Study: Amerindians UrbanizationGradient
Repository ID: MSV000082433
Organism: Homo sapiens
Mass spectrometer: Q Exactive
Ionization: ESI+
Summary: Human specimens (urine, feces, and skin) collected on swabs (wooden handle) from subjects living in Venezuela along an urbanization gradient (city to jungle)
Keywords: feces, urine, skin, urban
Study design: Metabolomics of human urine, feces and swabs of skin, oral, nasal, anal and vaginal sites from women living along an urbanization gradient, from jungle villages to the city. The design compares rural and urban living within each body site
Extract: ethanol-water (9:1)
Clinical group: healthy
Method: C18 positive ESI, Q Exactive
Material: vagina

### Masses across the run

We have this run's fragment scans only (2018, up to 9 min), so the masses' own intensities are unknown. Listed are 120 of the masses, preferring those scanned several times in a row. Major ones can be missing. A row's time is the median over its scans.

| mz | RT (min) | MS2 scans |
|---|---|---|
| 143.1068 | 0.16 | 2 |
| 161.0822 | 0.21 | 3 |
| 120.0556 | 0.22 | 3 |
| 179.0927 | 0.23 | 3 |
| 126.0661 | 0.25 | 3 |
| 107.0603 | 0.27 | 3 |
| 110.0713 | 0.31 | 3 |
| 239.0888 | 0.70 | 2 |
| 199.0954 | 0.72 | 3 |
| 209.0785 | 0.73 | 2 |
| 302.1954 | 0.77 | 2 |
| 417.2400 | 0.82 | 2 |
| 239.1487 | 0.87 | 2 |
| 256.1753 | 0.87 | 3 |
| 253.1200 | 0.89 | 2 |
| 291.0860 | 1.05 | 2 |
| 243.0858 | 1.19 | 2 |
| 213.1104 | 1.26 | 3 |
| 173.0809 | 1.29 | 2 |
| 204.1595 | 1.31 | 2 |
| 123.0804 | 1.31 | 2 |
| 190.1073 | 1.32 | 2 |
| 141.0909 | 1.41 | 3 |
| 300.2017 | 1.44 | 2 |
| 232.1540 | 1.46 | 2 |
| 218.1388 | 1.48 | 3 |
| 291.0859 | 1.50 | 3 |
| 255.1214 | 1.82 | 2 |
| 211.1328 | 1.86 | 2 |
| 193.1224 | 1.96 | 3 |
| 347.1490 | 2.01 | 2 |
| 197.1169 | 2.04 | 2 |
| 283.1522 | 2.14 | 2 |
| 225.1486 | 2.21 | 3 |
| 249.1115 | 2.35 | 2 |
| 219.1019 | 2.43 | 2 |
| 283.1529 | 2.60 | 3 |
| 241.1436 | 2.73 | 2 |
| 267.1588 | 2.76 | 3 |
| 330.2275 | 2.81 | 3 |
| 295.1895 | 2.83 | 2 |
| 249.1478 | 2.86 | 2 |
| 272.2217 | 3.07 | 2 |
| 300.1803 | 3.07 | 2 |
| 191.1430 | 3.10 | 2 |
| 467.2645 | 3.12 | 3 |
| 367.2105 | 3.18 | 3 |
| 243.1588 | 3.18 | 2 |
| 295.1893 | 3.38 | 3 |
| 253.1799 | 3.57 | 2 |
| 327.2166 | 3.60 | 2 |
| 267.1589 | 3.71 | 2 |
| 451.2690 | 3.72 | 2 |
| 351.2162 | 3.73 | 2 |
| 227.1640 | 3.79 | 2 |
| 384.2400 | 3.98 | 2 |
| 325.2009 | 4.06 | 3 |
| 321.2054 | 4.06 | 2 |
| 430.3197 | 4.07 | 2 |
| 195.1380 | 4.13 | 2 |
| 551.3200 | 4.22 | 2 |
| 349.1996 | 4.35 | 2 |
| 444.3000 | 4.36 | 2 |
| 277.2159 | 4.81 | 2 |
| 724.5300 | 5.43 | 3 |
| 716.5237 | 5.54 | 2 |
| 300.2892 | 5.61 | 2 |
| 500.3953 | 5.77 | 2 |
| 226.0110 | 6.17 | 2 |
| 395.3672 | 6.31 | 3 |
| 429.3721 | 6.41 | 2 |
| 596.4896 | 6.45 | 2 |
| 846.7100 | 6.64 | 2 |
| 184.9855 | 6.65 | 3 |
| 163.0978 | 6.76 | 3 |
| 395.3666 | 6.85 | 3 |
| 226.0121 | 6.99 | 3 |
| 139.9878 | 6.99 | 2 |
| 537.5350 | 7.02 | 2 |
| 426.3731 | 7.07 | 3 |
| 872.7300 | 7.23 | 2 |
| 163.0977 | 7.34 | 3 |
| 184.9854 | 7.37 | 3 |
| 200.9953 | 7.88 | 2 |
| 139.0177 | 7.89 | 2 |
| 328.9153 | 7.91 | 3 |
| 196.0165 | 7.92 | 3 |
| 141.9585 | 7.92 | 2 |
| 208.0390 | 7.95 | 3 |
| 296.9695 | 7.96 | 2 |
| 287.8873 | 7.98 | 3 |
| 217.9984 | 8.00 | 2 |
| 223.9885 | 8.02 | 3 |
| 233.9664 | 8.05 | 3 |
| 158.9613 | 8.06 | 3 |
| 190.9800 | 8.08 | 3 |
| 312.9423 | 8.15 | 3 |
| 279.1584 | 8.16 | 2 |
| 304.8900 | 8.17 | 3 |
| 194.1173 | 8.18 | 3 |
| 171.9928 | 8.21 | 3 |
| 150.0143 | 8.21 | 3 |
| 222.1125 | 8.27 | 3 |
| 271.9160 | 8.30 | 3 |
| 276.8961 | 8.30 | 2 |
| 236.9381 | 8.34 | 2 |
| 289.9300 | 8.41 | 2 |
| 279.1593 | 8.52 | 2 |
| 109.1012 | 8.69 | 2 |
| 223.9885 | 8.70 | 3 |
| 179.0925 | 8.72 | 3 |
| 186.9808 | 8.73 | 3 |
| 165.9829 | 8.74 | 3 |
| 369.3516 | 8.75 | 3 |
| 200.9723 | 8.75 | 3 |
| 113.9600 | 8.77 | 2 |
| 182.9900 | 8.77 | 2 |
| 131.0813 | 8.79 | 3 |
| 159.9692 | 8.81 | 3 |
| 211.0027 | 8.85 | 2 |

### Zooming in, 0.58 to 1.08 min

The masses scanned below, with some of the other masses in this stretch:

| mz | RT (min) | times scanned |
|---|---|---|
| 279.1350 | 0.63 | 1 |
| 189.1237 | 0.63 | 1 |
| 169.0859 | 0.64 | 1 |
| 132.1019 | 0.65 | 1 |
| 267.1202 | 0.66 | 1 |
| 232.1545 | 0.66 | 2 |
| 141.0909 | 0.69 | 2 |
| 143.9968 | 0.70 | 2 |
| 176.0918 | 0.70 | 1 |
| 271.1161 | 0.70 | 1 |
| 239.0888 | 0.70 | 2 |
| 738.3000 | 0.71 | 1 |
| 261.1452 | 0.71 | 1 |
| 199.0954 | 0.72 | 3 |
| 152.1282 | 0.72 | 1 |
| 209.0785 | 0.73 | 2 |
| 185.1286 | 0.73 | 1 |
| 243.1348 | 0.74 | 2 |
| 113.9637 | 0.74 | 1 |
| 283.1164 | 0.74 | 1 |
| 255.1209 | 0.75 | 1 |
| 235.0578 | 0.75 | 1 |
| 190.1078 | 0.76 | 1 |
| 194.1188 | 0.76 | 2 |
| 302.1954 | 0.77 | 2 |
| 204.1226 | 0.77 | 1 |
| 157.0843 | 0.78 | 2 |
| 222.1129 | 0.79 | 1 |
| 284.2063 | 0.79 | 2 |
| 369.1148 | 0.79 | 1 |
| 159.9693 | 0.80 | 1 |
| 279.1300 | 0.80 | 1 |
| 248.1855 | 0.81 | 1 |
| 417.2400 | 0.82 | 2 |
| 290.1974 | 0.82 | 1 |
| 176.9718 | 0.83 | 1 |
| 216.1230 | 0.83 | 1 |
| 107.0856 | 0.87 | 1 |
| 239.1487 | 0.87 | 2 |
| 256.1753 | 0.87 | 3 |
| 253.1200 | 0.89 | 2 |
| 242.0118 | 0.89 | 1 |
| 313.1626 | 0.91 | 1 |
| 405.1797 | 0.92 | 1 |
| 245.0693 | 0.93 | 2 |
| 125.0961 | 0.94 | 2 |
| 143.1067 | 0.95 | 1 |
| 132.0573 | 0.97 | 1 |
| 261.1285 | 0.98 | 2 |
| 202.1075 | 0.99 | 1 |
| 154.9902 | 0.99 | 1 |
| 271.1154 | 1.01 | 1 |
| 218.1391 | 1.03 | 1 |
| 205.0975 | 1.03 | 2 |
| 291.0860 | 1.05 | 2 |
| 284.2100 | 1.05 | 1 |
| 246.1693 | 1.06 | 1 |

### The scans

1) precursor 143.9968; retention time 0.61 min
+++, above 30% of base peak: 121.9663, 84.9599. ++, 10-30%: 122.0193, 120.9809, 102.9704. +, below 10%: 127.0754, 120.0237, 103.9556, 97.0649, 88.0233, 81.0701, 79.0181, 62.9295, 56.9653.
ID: Reads as inorganic or metal-containing ion. Confidence 0.80.

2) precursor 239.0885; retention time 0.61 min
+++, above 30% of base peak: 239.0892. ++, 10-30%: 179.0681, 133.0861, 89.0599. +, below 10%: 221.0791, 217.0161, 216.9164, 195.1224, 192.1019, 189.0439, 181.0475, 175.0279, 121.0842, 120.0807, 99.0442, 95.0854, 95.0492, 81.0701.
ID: Neutral losses: H2O to 221.0791, C2H4O2 to 179.0681. Fragments with one fitting formula: 120.0807 C8H10N+, 95.0854 C7H11+, 89.0599 C4H9O2+, 81.0701 C6H9+.

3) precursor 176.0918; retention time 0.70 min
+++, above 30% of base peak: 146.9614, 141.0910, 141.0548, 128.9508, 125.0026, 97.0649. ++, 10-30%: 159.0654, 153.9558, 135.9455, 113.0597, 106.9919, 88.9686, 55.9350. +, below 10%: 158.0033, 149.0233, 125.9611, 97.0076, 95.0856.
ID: Composition C7H14NO4+; not identified further. Some main peaks are unassigned, so the spectrum may be mixed.

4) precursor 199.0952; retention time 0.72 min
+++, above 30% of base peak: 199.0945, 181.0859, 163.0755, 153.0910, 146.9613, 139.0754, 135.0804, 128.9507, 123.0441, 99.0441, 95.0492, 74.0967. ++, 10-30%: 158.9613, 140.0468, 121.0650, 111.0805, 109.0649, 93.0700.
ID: Neutral losses: H2O to 181.0859, CH2O2 to 153.0910, C2H4O2 to 139.0754, CH2O2 + H2O to 135.0804. Fragments with one fitting formula: 93.0700 C7H9+.

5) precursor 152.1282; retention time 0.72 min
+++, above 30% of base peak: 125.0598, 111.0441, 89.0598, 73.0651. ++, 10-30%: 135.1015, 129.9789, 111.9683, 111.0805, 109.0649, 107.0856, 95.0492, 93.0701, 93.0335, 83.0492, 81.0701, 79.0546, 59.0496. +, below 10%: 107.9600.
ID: [M+NH4]+ of C6H14O3; best candidate, uncertain: 2-(2-Ethoxyethoxy)ethanol, CCOCCOCCO.

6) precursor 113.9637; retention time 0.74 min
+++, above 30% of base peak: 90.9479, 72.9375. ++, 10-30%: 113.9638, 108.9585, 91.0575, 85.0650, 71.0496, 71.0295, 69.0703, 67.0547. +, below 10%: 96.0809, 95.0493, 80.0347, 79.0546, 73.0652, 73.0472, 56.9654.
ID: Probably not a sample metabolite as such: iron adduct ion, FeC2H4NO+. Confidence 0.97.

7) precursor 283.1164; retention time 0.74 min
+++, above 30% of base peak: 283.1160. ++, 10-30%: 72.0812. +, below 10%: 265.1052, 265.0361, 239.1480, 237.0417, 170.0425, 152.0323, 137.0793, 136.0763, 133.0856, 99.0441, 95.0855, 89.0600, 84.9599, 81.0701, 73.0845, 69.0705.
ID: Tentative composition C12H20NaO6+. A better scan would help confirm this.

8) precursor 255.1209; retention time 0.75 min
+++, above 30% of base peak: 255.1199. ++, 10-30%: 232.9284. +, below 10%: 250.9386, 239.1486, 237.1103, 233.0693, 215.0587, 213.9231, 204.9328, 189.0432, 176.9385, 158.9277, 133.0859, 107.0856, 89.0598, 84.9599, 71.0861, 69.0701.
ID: Neutral losses: H2O to 237.1103. Fragments with one fitting formula: 107.0856 C8H11+, 89.0598 C4H9O2+, 71.0861 C5H11+, 69.0701 C5H9+.

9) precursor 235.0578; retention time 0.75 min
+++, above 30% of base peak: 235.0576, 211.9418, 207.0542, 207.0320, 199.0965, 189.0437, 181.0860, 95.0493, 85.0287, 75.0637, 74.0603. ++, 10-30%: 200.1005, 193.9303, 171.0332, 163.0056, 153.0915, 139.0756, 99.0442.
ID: Tentative composition C10H12NaO5+. A better scan would help confirm this. Some main peaks are unassigned, so the spectrum may be mixed.

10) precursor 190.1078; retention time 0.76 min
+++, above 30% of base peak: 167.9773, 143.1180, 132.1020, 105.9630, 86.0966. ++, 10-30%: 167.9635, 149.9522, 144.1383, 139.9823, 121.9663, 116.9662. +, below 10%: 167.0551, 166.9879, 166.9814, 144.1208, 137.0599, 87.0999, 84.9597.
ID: Composition C8H16NO4+; not identified further. Some main peaks are unassigned, so the spectrum may be mixed.

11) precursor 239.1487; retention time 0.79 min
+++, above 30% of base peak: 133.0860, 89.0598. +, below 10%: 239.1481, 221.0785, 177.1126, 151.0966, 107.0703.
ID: [M+H]+ of C10H22O6, probably pentaethylene glycol, OCCOCCOCCOCCOCCO. Confidence 0.89. Class: Organooxygen compounds.
Ranked candidates for C10H22O6 [M+H]+: pentaethylene glycol, OCCOCCOCCOCCOCCO 0.89 | not listed 0.11
Peak formulas, by exact mass: 239.1481 C10H23O6+ precursor | 89.0598 C4H9O2+ (piece *CCOCCO)

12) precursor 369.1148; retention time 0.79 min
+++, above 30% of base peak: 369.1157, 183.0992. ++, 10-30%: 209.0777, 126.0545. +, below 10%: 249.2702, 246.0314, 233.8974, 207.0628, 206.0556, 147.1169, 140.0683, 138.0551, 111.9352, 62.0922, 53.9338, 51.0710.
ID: Tentative composition C15H22NaO9+. A better scan would help confirm this.

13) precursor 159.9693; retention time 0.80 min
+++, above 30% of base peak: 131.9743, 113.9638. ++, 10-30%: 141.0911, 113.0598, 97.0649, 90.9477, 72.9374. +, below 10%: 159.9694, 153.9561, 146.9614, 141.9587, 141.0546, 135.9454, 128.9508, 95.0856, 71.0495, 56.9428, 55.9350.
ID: Reads as inorganic or metal-containing ion. Confidence 0.80.

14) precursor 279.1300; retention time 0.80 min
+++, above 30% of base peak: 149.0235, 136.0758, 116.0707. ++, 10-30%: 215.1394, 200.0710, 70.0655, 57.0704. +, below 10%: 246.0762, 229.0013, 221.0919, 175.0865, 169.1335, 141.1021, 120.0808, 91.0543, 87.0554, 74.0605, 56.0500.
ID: Fragments with one fitting formula: 120.0808 C8H10N+, 116.0707 C5H10NO2+, 91.0543 C7H7+, 87.0554 C3H7N2O+, 74.0605 C3H8NO+, 70.0655 C4H8N+, 57.0704 C4H9+, 56.0500 C3H6N+.

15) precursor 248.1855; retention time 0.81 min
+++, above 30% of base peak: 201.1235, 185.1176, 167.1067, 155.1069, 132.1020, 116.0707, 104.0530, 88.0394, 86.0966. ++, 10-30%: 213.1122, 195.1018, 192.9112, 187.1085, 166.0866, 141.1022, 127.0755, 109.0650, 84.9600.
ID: Tentative composition C12H26NO4+. A better scan would help confirm this. Confidence 0.89.
Peak formulas, by exact mass: 185.1176 C10H17O3+ | 167.1067 C10H15O2+ | 155.1069 C9H15O2+ | 127.0755 C7H11O2+ | 109.0650 C7H9O+

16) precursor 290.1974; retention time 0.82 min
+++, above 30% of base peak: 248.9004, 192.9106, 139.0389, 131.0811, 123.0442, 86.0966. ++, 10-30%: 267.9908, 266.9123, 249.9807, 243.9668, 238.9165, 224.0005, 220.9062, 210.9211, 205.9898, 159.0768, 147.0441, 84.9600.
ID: Tentative composition C14H28NO5+. A better scan would help confirm this. Some main peaks are unassigned, so the spectrum may be mixed.

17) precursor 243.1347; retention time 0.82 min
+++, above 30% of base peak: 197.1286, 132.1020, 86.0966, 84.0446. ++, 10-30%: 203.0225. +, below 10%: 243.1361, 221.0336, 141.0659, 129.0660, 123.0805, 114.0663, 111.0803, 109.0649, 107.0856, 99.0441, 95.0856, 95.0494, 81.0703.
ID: Likely formula C11H18N2O4 ([M+H]+, ion C11H19N2O4+). Confidence 0.90. Class: Carboxylic acids and derivatives.
Ranked candidates for C11H18N2O4 [M+H]+: Pyroglutamylleucine, CC(C)CC(NC(=O)C1CCC(=O)N1)C(=O)O 0.13 | CC(C)CC1NC(=O)C(CCC(=O)O)NC1=O 0.03 | not listed 0.84
Peak formulas, by exact mass: 243.1361 C11H19N2O4+ precursor | 197.1286 C10H17N2O2+ (CH2O2 lost) | 141.0659 C6H9N2O2+ | 132.1020 C6H14NO2+ | 129.0660 C5H9N2O2+ | 111.0803 C7H11O+ | 109.0649 C7H9O+ | 107.0856 C8H11+ | 95.0856 C7H11+ | 95.0494 C6H7O+ | 86.0966 C5H12N+ | 84.0446 C4H6NO+ | 81.0703 C6H9+

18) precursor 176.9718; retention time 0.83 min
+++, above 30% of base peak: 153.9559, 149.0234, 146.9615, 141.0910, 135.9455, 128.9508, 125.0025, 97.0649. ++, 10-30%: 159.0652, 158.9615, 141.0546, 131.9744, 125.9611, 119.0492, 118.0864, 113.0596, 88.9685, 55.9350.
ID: Probably not a sample metabolite as such: iron adduct ion, FeC3H7NO4+. Confidence 0.94.

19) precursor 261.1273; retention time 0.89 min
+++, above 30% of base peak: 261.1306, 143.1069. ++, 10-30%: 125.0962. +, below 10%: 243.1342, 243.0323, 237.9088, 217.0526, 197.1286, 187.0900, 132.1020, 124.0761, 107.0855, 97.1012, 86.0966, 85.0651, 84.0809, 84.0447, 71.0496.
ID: Tentative formulas, best first: C11H21N2O3S+ 0.29. Fragments with one fitting formula: 124.0761 C7H10NO+, 107.0855 C8H11+, 97.1012 C7H13+, 86.0966 C5H12N+, 85.0651 C5H9O+, 84.0809 C5H10N+, 84.0447 C4H6NO+, 71.0496 C4H7O+.

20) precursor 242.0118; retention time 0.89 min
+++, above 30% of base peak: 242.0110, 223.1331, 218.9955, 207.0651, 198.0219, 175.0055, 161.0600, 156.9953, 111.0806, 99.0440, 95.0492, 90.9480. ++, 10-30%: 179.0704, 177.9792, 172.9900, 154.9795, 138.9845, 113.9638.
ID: Probably not a sample metabolite as such: iron adduct ion, FeC8H12NO4+. Confidence 0.71.

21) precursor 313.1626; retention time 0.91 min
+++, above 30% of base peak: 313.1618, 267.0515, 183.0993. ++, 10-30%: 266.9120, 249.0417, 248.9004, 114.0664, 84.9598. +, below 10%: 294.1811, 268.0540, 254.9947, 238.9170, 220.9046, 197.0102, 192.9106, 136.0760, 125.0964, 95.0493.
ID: Likely formula C14H26O6 ([M+Na]+, ion C14H26NaO6+).

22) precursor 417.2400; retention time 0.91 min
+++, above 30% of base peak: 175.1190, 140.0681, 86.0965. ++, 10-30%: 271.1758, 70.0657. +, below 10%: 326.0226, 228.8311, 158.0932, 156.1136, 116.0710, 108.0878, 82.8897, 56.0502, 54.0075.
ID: Fragments with one fitting formula: 116.0710 C5H10NO2+, 86.0965 C5H12N+, 70.0657 C4H8N+, 56.0502 C3H6N+.

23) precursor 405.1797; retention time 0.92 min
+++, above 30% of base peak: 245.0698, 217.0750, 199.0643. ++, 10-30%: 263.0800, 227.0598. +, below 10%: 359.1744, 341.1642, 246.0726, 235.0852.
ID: Tentative formulas, best first: C16H29N4O6S+ 0.18.

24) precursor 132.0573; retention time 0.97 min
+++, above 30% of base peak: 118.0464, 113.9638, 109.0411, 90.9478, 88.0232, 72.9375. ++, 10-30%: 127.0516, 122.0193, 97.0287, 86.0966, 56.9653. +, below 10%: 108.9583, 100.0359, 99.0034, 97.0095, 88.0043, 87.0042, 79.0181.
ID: Fragments with one fitting formula: 79.0181 C5H3O+.

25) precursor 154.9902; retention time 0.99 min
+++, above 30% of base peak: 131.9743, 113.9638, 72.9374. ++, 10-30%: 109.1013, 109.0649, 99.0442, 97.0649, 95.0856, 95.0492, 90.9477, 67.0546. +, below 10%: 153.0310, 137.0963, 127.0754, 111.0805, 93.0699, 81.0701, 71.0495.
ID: Probably not a sample metabolite as such: iron adduct ion, FeC4H7N2O+. Confidence 0.96.

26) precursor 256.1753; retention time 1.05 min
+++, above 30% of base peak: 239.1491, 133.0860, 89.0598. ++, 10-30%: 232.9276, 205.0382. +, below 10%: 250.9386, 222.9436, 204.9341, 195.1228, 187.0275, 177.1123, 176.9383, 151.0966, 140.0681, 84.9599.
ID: This mass peaks at the same time as that of scan 11, and the two masses fit one molecule, C10H22O6, as [M+H]+ there and [M+NH4]+ here. [M+NH4]+ of C10H22O6, probably pentaethylene glycol, OCCOCCOCCOCCOCCO. Confidence 0.82. Class: Organooxygen compounds.
Ranked candidates for C10H22O6 [M+NH4]+: pentaethylene glycol, OCCOCCOCCOCCOCCO 0.82 | not listed 0.18
Peak formulas, by exact mass: 239.1491 C10H23O6+ (NH3 lost) | 177.1123 C8H17O4+ (piece *CCOCCOCCOCCO) | 151.0966 C6H15O4+ (piece *OCCOCCOCCO) | 89.0598 C4H9O2+ (piece *CCOCCO)

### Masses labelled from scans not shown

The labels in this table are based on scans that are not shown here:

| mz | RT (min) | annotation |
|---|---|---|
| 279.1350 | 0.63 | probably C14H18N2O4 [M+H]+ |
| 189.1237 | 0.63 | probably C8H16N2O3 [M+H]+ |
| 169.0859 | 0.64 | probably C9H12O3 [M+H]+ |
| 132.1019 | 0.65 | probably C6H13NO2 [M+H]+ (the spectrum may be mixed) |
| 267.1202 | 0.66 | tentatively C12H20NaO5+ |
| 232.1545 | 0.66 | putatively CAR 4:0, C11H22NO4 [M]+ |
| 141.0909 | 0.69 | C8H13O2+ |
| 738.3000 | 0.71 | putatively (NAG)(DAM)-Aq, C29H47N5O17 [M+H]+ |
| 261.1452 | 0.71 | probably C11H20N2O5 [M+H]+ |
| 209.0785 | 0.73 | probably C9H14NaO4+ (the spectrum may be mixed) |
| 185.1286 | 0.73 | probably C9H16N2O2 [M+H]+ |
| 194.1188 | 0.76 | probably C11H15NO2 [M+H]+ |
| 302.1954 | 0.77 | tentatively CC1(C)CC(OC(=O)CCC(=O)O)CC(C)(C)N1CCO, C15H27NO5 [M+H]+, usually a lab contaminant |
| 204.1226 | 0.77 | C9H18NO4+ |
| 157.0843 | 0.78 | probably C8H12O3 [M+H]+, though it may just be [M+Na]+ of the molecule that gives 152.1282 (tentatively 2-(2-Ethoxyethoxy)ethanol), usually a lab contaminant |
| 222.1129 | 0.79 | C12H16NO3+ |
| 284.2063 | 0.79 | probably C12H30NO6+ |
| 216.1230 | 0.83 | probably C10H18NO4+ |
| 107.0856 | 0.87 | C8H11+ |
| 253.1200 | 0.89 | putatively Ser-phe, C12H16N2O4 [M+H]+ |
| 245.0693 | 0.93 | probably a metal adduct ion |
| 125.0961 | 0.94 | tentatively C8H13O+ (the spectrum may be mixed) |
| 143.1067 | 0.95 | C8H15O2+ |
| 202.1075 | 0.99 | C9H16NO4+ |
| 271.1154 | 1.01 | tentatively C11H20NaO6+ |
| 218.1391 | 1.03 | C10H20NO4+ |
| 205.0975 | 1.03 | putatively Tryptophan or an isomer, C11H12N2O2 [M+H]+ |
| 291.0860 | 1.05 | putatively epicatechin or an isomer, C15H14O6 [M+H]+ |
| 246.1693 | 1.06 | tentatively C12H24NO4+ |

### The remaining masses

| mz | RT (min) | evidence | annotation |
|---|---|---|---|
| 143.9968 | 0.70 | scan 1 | probably an inorganic or metal-containing ion |
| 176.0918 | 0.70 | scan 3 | probably C7H14NO4+ (the spectrum may be mixed) |
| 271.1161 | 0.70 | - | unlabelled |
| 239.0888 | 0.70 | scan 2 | unlabelled |
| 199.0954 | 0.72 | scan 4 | unlabelled |
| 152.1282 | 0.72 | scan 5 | tentatively 2-(2-Ethoxyethoxy)ethanol, C6H14O3 [M+NH4]+, usually a lab contaminant |
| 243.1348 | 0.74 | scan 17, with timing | probably [M+H-H2O]+ of the molecule that gives 261.1452 (C11H20N2O5) |
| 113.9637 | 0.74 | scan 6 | probably an iron adduct ion |
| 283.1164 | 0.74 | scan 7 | tentatively C12H20NaO6+ |
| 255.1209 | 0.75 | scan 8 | unlabelled |
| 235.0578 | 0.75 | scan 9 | tentatively C10H12NaO5+ (the spectrum may be mixed) |
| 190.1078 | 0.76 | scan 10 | probably C8H16NO4+ (the spectrum may be mixed) |
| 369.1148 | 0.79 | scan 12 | tentatively C15H22NaO9+ |
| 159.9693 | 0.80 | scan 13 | probably an inorganic or metal-containing ion |
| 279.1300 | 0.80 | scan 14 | unlabelled |
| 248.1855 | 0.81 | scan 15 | tentatively C12H26NO4+ |
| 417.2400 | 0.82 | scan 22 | unlabelled |
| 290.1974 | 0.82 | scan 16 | tentatively C14H28NO5+ (the spectrum may be mixed) |
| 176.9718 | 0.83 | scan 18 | probably an iron adduct ion |
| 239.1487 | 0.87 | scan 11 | likely pentaethylene glycol, C10H22O6 [M+H]+, usually a lab contaminant |
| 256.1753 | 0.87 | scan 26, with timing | probably [M+NH4]+ of the molecule that gives 239.1487 (likely pentaethylene glycol), usually a lab contaminant |
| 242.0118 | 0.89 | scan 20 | probably an iron adduct ion |
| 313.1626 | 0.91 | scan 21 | probably C14H26O6 [M+Na]+ |
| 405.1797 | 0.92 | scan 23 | unlabelled |
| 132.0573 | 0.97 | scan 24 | unlabelled |
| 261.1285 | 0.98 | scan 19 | unlabelled |
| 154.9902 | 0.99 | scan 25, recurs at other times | probably an iron adduct ion (perhaps background, or a peak's tail) |
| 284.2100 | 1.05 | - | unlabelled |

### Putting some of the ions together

- At 0.71 min, 2 masses probably come from one molecule, C11H20N2O5: 261.1452 [M+H]+ and 243.1348 [M+H-H2O]+.
- At 0.87 min, 2 masses probably come from one molecule, likely pentaethylene glycol (C10H22O6), usually a lab contaminant: 239.1487 [M+H]+ and 256.1753 [M+NH4]+.